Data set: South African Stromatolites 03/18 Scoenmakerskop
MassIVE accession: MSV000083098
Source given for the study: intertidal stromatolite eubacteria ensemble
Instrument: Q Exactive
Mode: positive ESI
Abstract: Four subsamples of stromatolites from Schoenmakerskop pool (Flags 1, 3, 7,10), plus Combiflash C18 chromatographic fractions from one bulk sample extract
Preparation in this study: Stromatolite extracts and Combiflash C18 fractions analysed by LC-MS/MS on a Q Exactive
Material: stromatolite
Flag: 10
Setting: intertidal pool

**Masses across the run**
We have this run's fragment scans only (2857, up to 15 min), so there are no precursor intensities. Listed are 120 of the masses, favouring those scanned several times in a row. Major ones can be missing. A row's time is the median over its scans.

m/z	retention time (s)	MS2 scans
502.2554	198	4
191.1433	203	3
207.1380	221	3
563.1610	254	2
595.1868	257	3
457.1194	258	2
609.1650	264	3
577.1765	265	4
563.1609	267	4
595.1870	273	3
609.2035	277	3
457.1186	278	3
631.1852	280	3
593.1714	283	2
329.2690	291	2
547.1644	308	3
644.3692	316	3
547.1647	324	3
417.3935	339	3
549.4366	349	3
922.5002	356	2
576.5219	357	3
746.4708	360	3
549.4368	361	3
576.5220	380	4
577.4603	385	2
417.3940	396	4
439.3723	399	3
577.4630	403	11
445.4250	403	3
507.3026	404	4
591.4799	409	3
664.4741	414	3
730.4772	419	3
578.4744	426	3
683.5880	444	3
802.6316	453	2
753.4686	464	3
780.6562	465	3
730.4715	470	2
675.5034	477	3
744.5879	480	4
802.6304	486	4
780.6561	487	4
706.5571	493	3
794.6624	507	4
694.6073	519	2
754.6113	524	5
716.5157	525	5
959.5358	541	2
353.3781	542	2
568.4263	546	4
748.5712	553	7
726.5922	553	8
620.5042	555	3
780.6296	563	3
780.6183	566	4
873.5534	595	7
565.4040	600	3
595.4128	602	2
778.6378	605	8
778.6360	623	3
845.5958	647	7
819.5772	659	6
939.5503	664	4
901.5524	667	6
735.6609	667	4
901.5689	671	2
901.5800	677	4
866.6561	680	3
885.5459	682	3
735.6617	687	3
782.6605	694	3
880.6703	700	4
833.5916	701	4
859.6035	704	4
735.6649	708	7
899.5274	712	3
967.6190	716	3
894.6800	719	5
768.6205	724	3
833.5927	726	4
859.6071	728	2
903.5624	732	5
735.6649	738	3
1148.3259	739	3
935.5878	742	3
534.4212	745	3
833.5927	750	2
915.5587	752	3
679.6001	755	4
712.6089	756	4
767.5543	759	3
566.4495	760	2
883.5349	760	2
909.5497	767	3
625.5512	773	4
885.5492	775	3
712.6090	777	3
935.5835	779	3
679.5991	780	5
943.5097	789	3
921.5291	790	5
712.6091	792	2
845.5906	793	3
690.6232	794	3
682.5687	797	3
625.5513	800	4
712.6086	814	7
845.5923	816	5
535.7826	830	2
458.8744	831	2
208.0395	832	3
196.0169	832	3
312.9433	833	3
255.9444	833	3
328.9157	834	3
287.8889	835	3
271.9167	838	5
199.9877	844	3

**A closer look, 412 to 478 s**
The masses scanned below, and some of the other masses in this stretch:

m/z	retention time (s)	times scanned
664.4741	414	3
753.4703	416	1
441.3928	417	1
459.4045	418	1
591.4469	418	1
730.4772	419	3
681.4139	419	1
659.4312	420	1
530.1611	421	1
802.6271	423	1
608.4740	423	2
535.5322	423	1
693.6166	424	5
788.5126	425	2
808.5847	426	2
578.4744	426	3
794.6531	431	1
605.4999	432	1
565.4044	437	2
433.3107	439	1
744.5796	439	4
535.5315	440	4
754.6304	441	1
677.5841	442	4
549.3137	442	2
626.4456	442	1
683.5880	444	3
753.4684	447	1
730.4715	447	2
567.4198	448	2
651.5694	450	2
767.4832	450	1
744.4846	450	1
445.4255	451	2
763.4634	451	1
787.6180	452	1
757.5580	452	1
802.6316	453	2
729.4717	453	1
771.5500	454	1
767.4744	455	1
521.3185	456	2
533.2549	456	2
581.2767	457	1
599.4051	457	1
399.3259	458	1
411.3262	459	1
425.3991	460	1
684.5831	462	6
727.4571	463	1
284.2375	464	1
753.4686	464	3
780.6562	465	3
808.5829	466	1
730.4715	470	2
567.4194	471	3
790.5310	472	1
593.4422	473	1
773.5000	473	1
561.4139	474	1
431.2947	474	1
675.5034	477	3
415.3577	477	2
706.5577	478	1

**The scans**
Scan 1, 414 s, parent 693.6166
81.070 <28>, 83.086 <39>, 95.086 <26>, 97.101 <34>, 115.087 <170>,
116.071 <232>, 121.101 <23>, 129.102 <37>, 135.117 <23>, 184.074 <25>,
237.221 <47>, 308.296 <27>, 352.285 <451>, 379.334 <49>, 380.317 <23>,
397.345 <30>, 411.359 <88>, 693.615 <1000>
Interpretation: Low-mass fragments fit 135.117 C10H15+, 129.102 C6H13N2O+, 121.101 C9H13+, 116.071 C5H10NO2+, 115.087 C5H11N2O+, 97.101 C7H13+, 95.086 C7H11+, 83.086 C6H11+, 81.070 C6H9+. Candidate ion formulas, none certain: C42H81N2O5+ 0.19.

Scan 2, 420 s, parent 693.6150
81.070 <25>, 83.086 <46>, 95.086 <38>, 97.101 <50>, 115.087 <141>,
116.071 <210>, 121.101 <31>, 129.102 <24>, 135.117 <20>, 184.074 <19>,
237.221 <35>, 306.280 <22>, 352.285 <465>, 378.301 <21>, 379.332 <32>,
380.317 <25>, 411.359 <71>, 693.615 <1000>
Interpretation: Low-mass fragments fit 129.102 C6H13N2O+, 121.101 C9H13+, 116.071 C5H10NO2+, 115.087 C5H11N2O+, 97.101 C7H13+, 95.086 C7H11+, 83.086 C6H11+, 81.070 C6H9+. Candidate ion formulas, none certain: C42H81N2O5+ 0.45.

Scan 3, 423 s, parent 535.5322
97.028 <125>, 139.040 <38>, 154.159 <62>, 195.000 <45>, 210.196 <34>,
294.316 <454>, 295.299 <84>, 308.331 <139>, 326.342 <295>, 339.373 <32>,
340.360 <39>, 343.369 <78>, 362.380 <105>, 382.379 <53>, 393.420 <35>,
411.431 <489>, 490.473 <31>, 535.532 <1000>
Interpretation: Ion formula probably C33H67N4O+. Confidence 0.56.
Fragment ions:
- m/z 154.159 C10H20N+
- m/z 210.196 C12H24N3+
- m/z 294.316 C20H40N+
- m/z 295.299 C20H39O+
- m/z 308.331 C21H42N+
- m/z 326.342 C21H44NO+
- m/z 339.373 C22H47N2+
- m/z 343.369 C21H47N2O+
- m/z 362.380 C25H48N+
- m/z 382.379 C23H48N3O+
- m/z 393.420 C26H53N2+
- m/z 411.431 C26H55N2O+
- m/z 490.473 C31H60N3O+ (C2H7N lost)
- m/z 535.532 precursor

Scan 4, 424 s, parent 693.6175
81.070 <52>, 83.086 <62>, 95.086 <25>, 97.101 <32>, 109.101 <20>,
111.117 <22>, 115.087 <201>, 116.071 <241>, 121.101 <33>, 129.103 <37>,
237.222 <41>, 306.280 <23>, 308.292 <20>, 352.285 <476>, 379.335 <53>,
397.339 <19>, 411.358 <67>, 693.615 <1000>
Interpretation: Low-mass fragments fit 129.103 C6H13N2O+, 121.101 C9H13+, 116.071 C5H10NO2+, 115.087 C5H11N2O+, 97.101 C7H13+, 95.086 C7H11+, 83.086 C6H11+, 81.070 C6H9+. Candidate ion formulas, none certain: C42H81N2O5+ 0.11.

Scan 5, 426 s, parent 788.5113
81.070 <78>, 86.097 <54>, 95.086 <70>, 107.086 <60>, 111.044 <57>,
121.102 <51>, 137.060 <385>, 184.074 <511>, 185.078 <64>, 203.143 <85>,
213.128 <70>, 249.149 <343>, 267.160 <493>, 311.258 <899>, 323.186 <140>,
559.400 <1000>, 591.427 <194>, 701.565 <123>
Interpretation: Low-mass fragments fit 121.102 C9H13+, 111.044 C6H7O2+, 107.086 C8H11+, 95.086 C7H11+, 86.097 C5H12N+, 81.070 C6H9+.

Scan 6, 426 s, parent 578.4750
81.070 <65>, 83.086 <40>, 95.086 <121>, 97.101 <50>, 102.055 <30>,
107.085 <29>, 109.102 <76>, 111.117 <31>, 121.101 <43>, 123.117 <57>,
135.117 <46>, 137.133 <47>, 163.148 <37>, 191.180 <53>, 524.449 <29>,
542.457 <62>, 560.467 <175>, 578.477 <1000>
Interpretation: Ion formula probably C35H64NO5+. Another ion of the same compound would help confirm this. Confidence 0.57.
Fragment ions:
- m/z 81.070 C6H9+
- m/z 83.086 C6H11+
- m/z 95.086 C7H11+
- m/z 97.101 C7H13+
- m/z 107.085 C8H11+
- m/z 109.102 C8H13+
- m/z 111.117 C8H15+
- m/z 121.101 C9H13+
- m/z 123.117 C9H15+
- m/z 135.117 C10H15+
- m/z 137.133 C10H17+
- m/z 163.148 C12H19+
- m/z 191.180 C14H23+
- m/z 524.449 C35H58NO2+ (3 H2O lost)
- m/z 542.457 C35H60NO3+ (2 H2O lost)
- m/z 560.467 C35H62NO4+ (H2O lost)
- m/z 578.477 precursor

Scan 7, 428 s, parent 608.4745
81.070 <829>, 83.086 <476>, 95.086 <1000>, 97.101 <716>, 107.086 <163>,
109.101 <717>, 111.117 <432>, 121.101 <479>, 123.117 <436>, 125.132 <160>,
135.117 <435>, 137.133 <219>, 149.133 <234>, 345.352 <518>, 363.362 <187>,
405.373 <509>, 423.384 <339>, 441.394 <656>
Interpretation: Low-mass fragments fit 149.133 C11H17+, 137.133 C10H17+, 135.117 C10H15+, 125.132 C9H17+, 123.117 C9H15+, 121.101 C9H13+, 111.117 C8H15+, 109.101 C8H13+, 107.086 C8H11+, 97.101 C7H13+, 95.086 C7H11+, 83.086 C6H11+, 81.070 C6H9+.

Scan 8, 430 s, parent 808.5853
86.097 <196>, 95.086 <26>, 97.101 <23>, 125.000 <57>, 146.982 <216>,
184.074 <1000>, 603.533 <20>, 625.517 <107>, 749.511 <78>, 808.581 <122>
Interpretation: Ion formula probably C44H84NNaO8P+. Confidence 0.52.
Fragment ions:
- m/z 86.097 C5H12N+
- m/z 146.982 C2H5NaO4P+
- m/z 749.511 C41H75NaO8P+ (C3H9N lost)
- m/z 808.581 precursor

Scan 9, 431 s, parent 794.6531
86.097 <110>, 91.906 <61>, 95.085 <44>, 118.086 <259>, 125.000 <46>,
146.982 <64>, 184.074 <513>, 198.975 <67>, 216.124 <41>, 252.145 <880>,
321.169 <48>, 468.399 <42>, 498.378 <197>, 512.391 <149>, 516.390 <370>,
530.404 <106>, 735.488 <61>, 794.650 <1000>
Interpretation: Low-mass fragments fit 118.086 C5H12NO2+, 95.085 C7H11+, 86.097 C5H12N+.

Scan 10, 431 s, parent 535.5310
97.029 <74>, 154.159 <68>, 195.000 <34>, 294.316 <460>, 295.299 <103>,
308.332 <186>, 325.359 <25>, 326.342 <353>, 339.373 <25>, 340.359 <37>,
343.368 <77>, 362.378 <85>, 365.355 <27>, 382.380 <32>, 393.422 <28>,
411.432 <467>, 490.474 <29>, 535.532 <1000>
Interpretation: Ion formula probably C33H67N4O+. Confidence 0.56.
Fragment ions:
- m/z 154.159 C10H20N+
- m/z 294.316 C20H40N+
- m/z 295.299 C20H39O+
- m/z 308.332 C21H42N+
- m/z 325.359 C21H45N2+
- m/z 326.342 C21H44NO+
- m/z 339.373 C22H47N2+
- m/z 340.359 C22H46NO+
- m/z 343.368 C21H47N2O+
- m/z 362.378 C25H48N+
- m/z 365.355 C23H45N2O+
- m/z 382.380 C23H48N3O+
- m/z 393.422 C26H53N2+
- m/z 411.432 C26H55N2O+
- m/z 490.474 C31H60N3O+ (C2H7N lost)
- m/z 535.532 precursor

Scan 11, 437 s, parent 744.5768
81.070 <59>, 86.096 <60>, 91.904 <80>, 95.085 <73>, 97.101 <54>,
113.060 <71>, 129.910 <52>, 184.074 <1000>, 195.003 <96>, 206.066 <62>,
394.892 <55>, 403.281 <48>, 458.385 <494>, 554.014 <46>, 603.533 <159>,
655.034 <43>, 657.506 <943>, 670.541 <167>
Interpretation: Low-mass fragments fit 113.060 C6H9O2+, 97.101 C7H13+, 95.085 C7H11+, 86.096 C5H12N+, 81.070 C6H9+.

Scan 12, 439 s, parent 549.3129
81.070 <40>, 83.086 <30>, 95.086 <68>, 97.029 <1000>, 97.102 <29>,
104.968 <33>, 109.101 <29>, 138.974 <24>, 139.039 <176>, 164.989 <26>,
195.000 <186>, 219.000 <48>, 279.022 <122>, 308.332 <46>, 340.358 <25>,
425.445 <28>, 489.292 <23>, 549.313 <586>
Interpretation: Low-mass fragments fit 139.039 C7H7O3+, 97.029 C5H5O2+, 95.086 C7H11+. Candidate ion formulas, none certain: C24H45N4O10+ 0.09.

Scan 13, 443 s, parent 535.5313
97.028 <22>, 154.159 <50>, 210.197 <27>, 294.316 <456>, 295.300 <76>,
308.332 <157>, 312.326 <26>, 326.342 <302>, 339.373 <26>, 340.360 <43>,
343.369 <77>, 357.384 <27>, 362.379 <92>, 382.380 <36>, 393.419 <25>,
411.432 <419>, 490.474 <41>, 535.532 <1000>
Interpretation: Ion formula probably C33H67N4O+. Confidence 0.56.
Fragment ions:
- m/z 154.159 C10H20N+
- m/z 210.197 C12H24N3+
- m/z 294.316 C20H40N+
- m/z 295.300 C20H39O+
- m/z 308.332 C21H42N+
- m/z 312.326 C20H42NO+
- m/z 326.342 C21H44NO+
- m/z 339.373 C22H47N2+
- m/z 343.369 C21H47N2O+
- m/z 357.384 C22H49N2O+
- m/z 362.379 C25H48N+
- m/z 382.380 C23H48N3O+
- m/z 393.419 C26H53N2+
- m/z 411.432 C26H55N2O+
- m/z 490.474 C31H60N3O+ (C2H7N lost)
- m/z 535.532 precursor

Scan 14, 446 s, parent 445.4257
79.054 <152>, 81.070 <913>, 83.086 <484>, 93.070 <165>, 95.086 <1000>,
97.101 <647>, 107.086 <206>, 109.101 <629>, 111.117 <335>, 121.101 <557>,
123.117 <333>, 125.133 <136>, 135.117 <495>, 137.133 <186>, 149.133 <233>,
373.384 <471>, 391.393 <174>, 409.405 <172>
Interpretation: C27H57O4+; most likely C27H56O4 as [M+H]+. No structure assigned. Confidence 0.99. Likely class: Fatty Acyls.
Fragment ions:
- m/z 79.054 C6H7+
- m/z 81.070 C6H9+
- m/z 83.086 C6H11+
- m/z 93.070 C7H9+
- m/z 95.086 C7H11+
- m/z 97.101 C7H13+
- m/z 107.086 C8H11+
- m/z 109.101 C8H13+
- m/z 111.117 C8H15+
- m/z 121.101 C9H13+
- m/z 123.117 C9H15+
- m/z 125.133 C9H17+
- m/z 135.117 C10H15+
- m/z 137.133 C10H17+
- m/z 149.133 C11H17+
- m/z 373.384 C27H49+
- m/z 391.393 C27H51O+ (3 H2O lost)
- m/z 409.405 C27H53O2+ (2 H2O lost)

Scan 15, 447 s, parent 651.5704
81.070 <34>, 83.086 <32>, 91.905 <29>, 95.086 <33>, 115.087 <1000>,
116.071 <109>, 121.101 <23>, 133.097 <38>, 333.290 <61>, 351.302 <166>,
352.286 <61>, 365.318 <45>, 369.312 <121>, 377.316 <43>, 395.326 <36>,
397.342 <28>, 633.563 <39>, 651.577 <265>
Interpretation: C39H75N2O5+; most likely C39H74N2O5 as [M+H]+. No structure assigned. Confidence 0.98. Likely class: Carboxylic acids and derivatives.
Fragment ions:
- m/z 115.087 C5H11N2O+
- m/z 116.071 C5H10NO2+
- m/z 333.290 C21H37N2O+
- m/z 351.302 C21H39N2O2+
- m/z 352.286 C21H38NO3+
- m/z 365.318 C22H41N2O2+
- m/z 369.312 C21H41N2O3+
- m/z 377.316 C23H41N2O2+
Candidates for C39H74N2O5 [M+H]+, with the chance of each:
- CCCCCCCCC=CCCCCCCCC(=O)OC(CCCCCCCCCCCCC)CC(=O)NC(CCCN)C(=O)O (in silico), p=0.09
- CCCCCCCCC=CCCCCCCCC(=O)OC(CCCCCCCC)CCCCCCC(=O)NC(CCCN)C(=O)O, p=0.07
- not listed, p=0.84

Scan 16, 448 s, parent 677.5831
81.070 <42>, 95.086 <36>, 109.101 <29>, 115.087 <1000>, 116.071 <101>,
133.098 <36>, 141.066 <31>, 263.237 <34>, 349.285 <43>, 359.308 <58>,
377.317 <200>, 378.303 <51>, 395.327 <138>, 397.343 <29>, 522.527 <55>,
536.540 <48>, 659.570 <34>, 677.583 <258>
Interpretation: C41H77N2O5+; most likely C41H76N2O5 as [M+H]+. No structure assigned. Confidence 0.91. Likely class: Carboxylic acids and derivatives.
Fragment ions:
- m/z 81.070 C6H9+
- m/z 115.087 C5H11N2O+
- m/z 116.071 C5H10NO2+
- m/z 349.285 C21H37N2O2+
- m/z 359.308 C23H39N2O+
- m/z 377.317 C23H41N2O2+
- m/z 395.327 C23H43N2O3+
- m/z 522.527 C34H68NO2+
- m/z 536.540 C35H70NO2+
- m/z 677.583 precursor
Candidates for C41H76N2O5 [M+H]+, with the chance of each:
- CCCCCCCCC=CCCCCCCCC(=O)OC(C=CCCCCCCCC)CCCCCCC(=O)NC(CCCN)C(=O)O, p=0.06
- CCCCCCCCC=CCCCCCCCC(=O)OC(CCCCCC=CCCCCCCCC)CC(=O)NC(CCCN)C(=O)O (in silico), p=0.05
- not listed, p=0.89

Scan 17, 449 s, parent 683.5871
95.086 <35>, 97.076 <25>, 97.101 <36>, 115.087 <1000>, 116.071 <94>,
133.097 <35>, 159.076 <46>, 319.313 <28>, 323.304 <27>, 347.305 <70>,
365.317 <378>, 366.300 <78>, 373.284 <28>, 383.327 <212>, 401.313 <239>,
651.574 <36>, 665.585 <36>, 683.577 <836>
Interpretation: Low-mass fragments fit 116.071 C5H10NO2+, 115.087 C5H11N2O+.

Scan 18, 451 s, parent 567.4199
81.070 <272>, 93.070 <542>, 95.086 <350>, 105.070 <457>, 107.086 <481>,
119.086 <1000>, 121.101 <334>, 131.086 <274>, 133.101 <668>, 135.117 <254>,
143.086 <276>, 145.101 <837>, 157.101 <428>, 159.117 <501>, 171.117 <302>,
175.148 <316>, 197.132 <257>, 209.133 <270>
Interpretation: Ion formula C40H55O2+; adduct and structure open. Confidence 1.00. Likely class: Prenol lipids.
Fragment ions:
- m/z 81.070 C6H9+
- m/z 93.070 C7H9+
- m/z 95.086 C7H11+
- m/z 105.070 C8H9+
- m/z 107.086 C8H11+
- m/z 119.086 C9H11+
- m/z 121.101 C9H13+
- m/z 131.086 C10H11+
- m/z 133.101 C10H13+
- m/z 135.117 C10H15+
- m/z 143.086 C11H11+
- m/z 145.101 C11H13+
- m/z 157.101 C12H13+
- m/z 159.117 C12H15+
- m/z 171.117 C13H15+
- m/z 175.148 C13H19+
- m/z 197.132 C15H17+
- m/z 209.133 C16H17+

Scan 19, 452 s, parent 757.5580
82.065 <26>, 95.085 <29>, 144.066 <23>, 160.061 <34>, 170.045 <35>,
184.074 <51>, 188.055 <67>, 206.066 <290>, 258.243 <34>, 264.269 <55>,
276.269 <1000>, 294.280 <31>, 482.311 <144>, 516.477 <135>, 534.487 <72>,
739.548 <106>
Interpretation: Mass differences fit H2O to 739.548. Candidate ion formulas, none certain: C41H77N2O10+ 0.59. The first would be C41H76N2O10 as [M+H]+. Assuming C41H77N2O10+: fragment formulas: 739.548 C41H75N2O9+, 534.487 C34H64NO3+, 516.477 C34H62NO2+, 482.311 C26H44NO7+, 276.269 C19H34N+, 264.269 C18H34N+, 206.066 C7H12NO6+, 188.055 C7H10NO5+.

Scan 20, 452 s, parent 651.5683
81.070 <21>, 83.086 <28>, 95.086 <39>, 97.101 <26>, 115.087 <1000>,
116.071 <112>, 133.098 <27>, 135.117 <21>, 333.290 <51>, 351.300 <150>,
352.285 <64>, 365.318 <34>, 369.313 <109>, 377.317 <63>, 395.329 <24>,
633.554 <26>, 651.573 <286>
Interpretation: C39H75N2O5+; most likely C39H74N2O5 as [M+H]+. No structure assigned. Confidence 0.98. Likely class: Carboxylic acids and derivatives.
Fragment ions:
- m/z 115.087 C5H11N2O+
- m/z 116.071 C5H10NO2+
- m/z 333.290 C21H37N2O+
- m/z 351.300 C21H39N2O2+
- m/z 352.285 C21H38NO3+
- m/z 369.313 C21H41N2O3+
- m/z 377.317 C23H41N2O2+
- m/z 651.573 precursor
Candidates for C39H74N2O5 [M+H]+, with the chance of each:
- CCCCCCCCC=CCCCCCCCC(=O)OC(CCCCCCCCCCCCC)CC(=O)NC(CCCN)C(=O)O (in silico), p=0.09
- CCCCCCCCC=CCCCCCCCC(=O)OC(CCCCCCCC)CCCCCCC(=O)NC(CCCN)C(=O)O, p=0.07
- not listed, p=0.84

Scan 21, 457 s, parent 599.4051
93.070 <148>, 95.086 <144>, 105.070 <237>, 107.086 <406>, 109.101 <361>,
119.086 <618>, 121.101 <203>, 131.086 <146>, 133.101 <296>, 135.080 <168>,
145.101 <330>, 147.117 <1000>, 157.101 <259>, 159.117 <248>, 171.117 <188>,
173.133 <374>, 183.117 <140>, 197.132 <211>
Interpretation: Low-mass fragments fit 173.133 C13H17+, 171.117 C13H15+, 159.117 C12H15+, 157.101 C12H13+, 147.117 C11H15+, 145.101 C11H13+, 133.101 C10H13+, 131.086 C10H11+, 121.101 C9H13+, 119.086 C9H11+, 109.101 C8H13+, 107.086 C8H11+, 105.070 C8H9+, 95.086 C7H11+, 93.070 C7H9+. Candidate ion formulas, none certain: C35H55N2O6+ 0.27.

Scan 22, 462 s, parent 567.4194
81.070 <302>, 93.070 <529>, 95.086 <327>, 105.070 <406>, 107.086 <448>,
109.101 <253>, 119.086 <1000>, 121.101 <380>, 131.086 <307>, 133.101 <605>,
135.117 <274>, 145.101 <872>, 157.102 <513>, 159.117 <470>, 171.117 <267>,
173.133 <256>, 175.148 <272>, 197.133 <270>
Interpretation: Ion formula C40H55O2+; adduct and structure open. Confidence 1.00. Likely class: Prenol lipids.
Fragment ions:
- m/z 81.070 C6H9+
- m/z 93.070 C7H9+
- m/z 95.086 C7H11+
- m/z 105.070 C8H9+
- m/z 107.086 C8H11+
- m/z 109.101 C8H13+
- m/z 119.086 C9H11+
- m/z 121.101 C9H13+
- m/z 131.086 C10H11+
- m/z 133.101 C10H13+
- m/z 135.117 C10H15+
- m/z 145.101 C11H13+
- m/z 157.102 C12H13+
- m/z 159.117 C12H15+
- m/z 171.117 C13H15+
- m/z 173.133 C13H17+
- m/z 175.148 C13H19+
- m/z 197.133 C15H17+

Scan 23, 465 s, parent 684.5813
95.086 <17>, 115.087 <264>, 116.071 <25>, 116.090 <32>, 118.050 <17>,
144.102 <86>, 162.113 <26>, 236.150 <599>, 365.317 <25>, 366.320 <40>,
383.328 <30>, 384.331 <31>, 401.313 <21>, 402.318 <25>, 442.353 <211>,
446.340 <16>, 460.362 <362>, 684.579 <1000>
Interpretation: [M+H]+ of DGTS 30:0, C40H77NO7 (rule-based lipid annotation).
Fragment ions:
- m/z 116.071 C5H10NO2+
- m/z 144.102 C7H14NO2+
- m/z 162.113 C7H16NO3+
- m/z 236.150 C10H22NO5+
- m/z 442.353 C25H48NO5+
- m/z 460.362 C25H50NO6+
- m/z 684.579 precursor

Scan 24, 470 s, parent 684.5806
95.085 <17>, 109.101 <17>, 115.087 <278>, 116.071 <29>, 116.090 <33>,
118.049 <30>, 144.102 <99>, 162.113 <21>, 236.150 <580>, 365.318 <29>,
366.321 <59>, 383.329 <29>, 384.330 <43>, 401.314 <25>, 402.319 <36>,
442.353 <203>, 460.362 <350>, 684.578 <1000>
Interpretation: DGTS 30:0, C40H77NO7, [M+H]+; DGTS or DGTA betaine lipid by its class-specific fragments. Only the total of carbons and double bonds is known.
Fragment ions:
- m/z 116.071 C5H10NO2+
- m/z 118.049 C4H8NO3+
- m/z 144.102 C7H14NO2+
- m/z 236.150 C10H22NO5+
- m/z 442.353 C25H48NO5+
- m/z 460.362 C25H50NO6+
- m/z 684.578 precursor

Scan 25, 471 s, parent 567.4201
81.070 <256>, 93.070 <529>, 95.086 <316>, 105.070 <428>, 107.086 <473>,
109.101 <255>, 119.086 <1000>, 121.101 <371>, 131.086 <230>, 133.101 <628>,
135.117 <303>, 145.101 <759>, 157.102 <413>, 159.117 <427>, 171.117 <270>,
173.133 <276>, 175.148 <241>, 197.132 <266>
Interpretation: Ion formula C40H55O2+; adduct and structure open. Confidence 1.00. Likely class: Prenol lipids.
Fragment ions:
- m/z 81.070 C6H9+
- m/z 93.070 C7H9+
- m/z 95.086 C7H11+
- m/z 105.070 C8H9+
- m/z 107.086 C8H11+
- m/z 109.101 C8H13+
- m/z 119.086 C9H11+
- m/z 121.101 C9H13+
- m/z 131.086 C10H11+
- m/z 133.101 C10H13+
- m/z 135.117 C10H15+
- m/z 145.101 C11H13+
- m/z 157.102 C12H13+
- m/z 159.117 C12H15+
- m/z 171.117 C13H15+
- m/z 173.133 C13H17+
- m/z 175.148 C13H19+
- m/z 197.132 C15H17+

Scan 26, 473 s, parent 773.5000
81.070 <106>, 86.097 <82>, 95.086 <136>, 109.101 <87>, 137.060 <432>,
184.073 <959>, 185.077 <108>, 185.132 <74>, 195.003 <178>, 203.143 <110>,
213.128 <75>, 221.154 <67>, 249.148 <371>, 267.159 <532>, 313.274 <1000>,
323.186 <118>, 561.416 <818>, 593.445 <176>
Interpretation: Low-mass fragments fit 109.101 C8H13+, 95.086 C7H11+, 86.097 C5H12N+, 81.070 C6H9+.

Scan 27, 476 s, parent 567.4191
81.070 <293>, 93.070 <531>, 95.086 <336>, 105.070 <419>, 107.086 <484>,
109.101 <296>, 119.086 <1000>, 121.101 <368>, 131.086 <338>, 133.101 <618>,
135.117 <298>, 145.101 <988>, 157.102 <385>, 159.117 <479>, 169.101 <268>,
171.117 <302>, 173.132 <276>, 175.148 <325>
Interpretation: Ion formula C40H55O2+; adduct and structure open. Confidence 1.00. Likely class: Prenol lipids.
Fragment ions:
- m/z 81.070 C6H9+
- m/z 93.070 C7H9+
- m/z 95.086 C7H11+
- m/z 105.070 C8H9+
- m/z 107.086 C8H11+
- m/z 109.101 C8H13+
- m/z 119.086 C9H11+
- m/z 121.101 C9H13+
- m/z 131.086 C10H11+
- m/z 133.101 C10H13+
- m/z 135.117 C10H15+
- m/z 145.101 C11H13+
- m/z 157.102 C12H13+
- m/z 159.117 C12H15+
- m/z 169.101 C13H13+
- m/z 171.117 C13H15+
- m/z 173.132 C13H17+
- m/z 175.148 C13H19+

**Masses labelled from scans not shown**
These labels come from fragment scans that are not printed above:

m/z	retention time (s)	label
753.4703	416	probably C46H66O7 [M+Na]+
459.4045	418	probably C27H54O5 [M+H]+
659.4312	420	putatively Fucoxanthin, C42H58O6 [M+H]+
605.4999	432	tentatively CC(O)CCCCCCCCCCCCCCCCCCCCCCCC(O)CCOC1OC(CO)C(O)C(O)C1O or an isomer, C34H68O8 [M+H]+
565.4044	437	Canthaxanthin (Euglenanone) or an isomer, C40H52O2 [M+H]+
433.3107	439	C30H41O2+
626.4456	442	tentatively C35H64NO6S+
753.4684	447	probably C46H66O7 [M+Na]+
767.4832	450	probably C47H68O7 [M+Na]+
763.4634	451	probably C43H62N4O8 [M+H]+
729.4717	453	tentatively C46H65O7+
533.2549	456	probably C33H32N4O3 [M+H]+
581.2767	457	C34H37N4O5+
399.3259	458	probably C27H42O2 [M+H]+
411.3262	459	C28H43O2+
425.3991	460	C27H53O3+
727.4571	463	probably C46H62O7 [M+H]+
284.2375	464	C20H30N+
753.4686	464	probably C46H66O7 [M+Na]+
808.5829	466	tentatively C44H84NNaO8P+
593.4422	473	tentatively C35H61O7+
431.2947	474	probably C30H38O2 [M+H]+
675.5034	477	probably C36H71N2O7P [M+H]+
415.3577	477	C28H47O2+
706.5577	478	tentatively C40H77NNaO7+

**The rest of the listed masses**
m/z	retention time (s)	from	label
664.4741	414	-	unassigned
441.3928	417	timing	probably [M+H-H2O]+ of the molecule that gives 459.4045 (C27H54O5)
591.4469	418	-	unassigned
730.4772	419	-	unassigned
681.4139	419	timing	probably [M+Na]+ of the molecule that gives 659.4312 (putatively Fucoxanthin)
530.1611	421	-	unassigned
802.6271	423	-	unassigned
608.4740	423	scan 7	unassigned
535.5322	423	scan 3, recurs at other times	tentatively C33H67N4O+ (perhaps background, or a peak's tail)
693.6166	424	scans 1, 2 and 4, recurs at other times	unassigned (perhaps background, or a peak's tail)
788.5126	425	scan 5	unassigned
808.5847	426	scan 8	tentatively C44H84NNaO8P+
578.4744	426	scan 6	tentatively C35H64NO5+
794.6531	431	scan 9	unassigned
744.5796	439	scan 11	unassigned
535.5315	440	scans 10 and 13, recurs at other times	tentatively C33H67N4O+ (perhaps background, or a peak's tail)
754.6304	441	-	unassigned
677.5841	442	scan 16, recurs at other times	probably C41H76N2O5 [M+H]+ (perhaps background, or a peak's tail)
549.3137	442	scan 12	unassigned
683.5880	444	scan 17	unassigned
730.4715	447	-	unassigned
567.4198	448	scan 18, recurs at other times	C40H55O2+ (perhaps background, or a peak's tail)
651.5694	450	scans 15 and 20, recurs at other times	probably C39H74N2O5 [M+H]+ (perhaps background, or a peak's tail)
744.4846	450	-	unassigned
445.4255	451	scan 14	probably C27H56O4 [M+H]+
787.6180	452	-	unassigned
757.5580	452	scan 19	unassigned
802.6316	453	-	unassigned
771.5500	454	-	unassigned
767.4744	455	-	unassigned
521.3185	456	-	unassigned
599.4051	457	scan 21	unassigned
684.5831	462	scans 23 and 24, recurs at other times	DGTS 30:0, C40H77NO7 [M+H]+ (perhaps background, or a peak's tail)
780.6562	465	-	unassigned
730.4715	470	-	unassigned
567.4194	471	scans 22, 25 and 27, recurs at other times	C40H55O2+ (perhaps background, or a peak's tail)
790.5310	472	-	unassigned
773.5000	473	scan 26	unassigned
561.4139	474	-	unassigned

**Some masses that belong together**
- At 418 s, 2 masses probably come from one molecule, C27H54O5: 459.4045 [M+H]+ and 441.3928 [M+H-H2O]+.
- At 420 s, 2 masses probably come from one molecule, putatively Fucoxanthin (C42H58O6): 659.4312 [M+H]+ and 681.4139 [M+Na]+.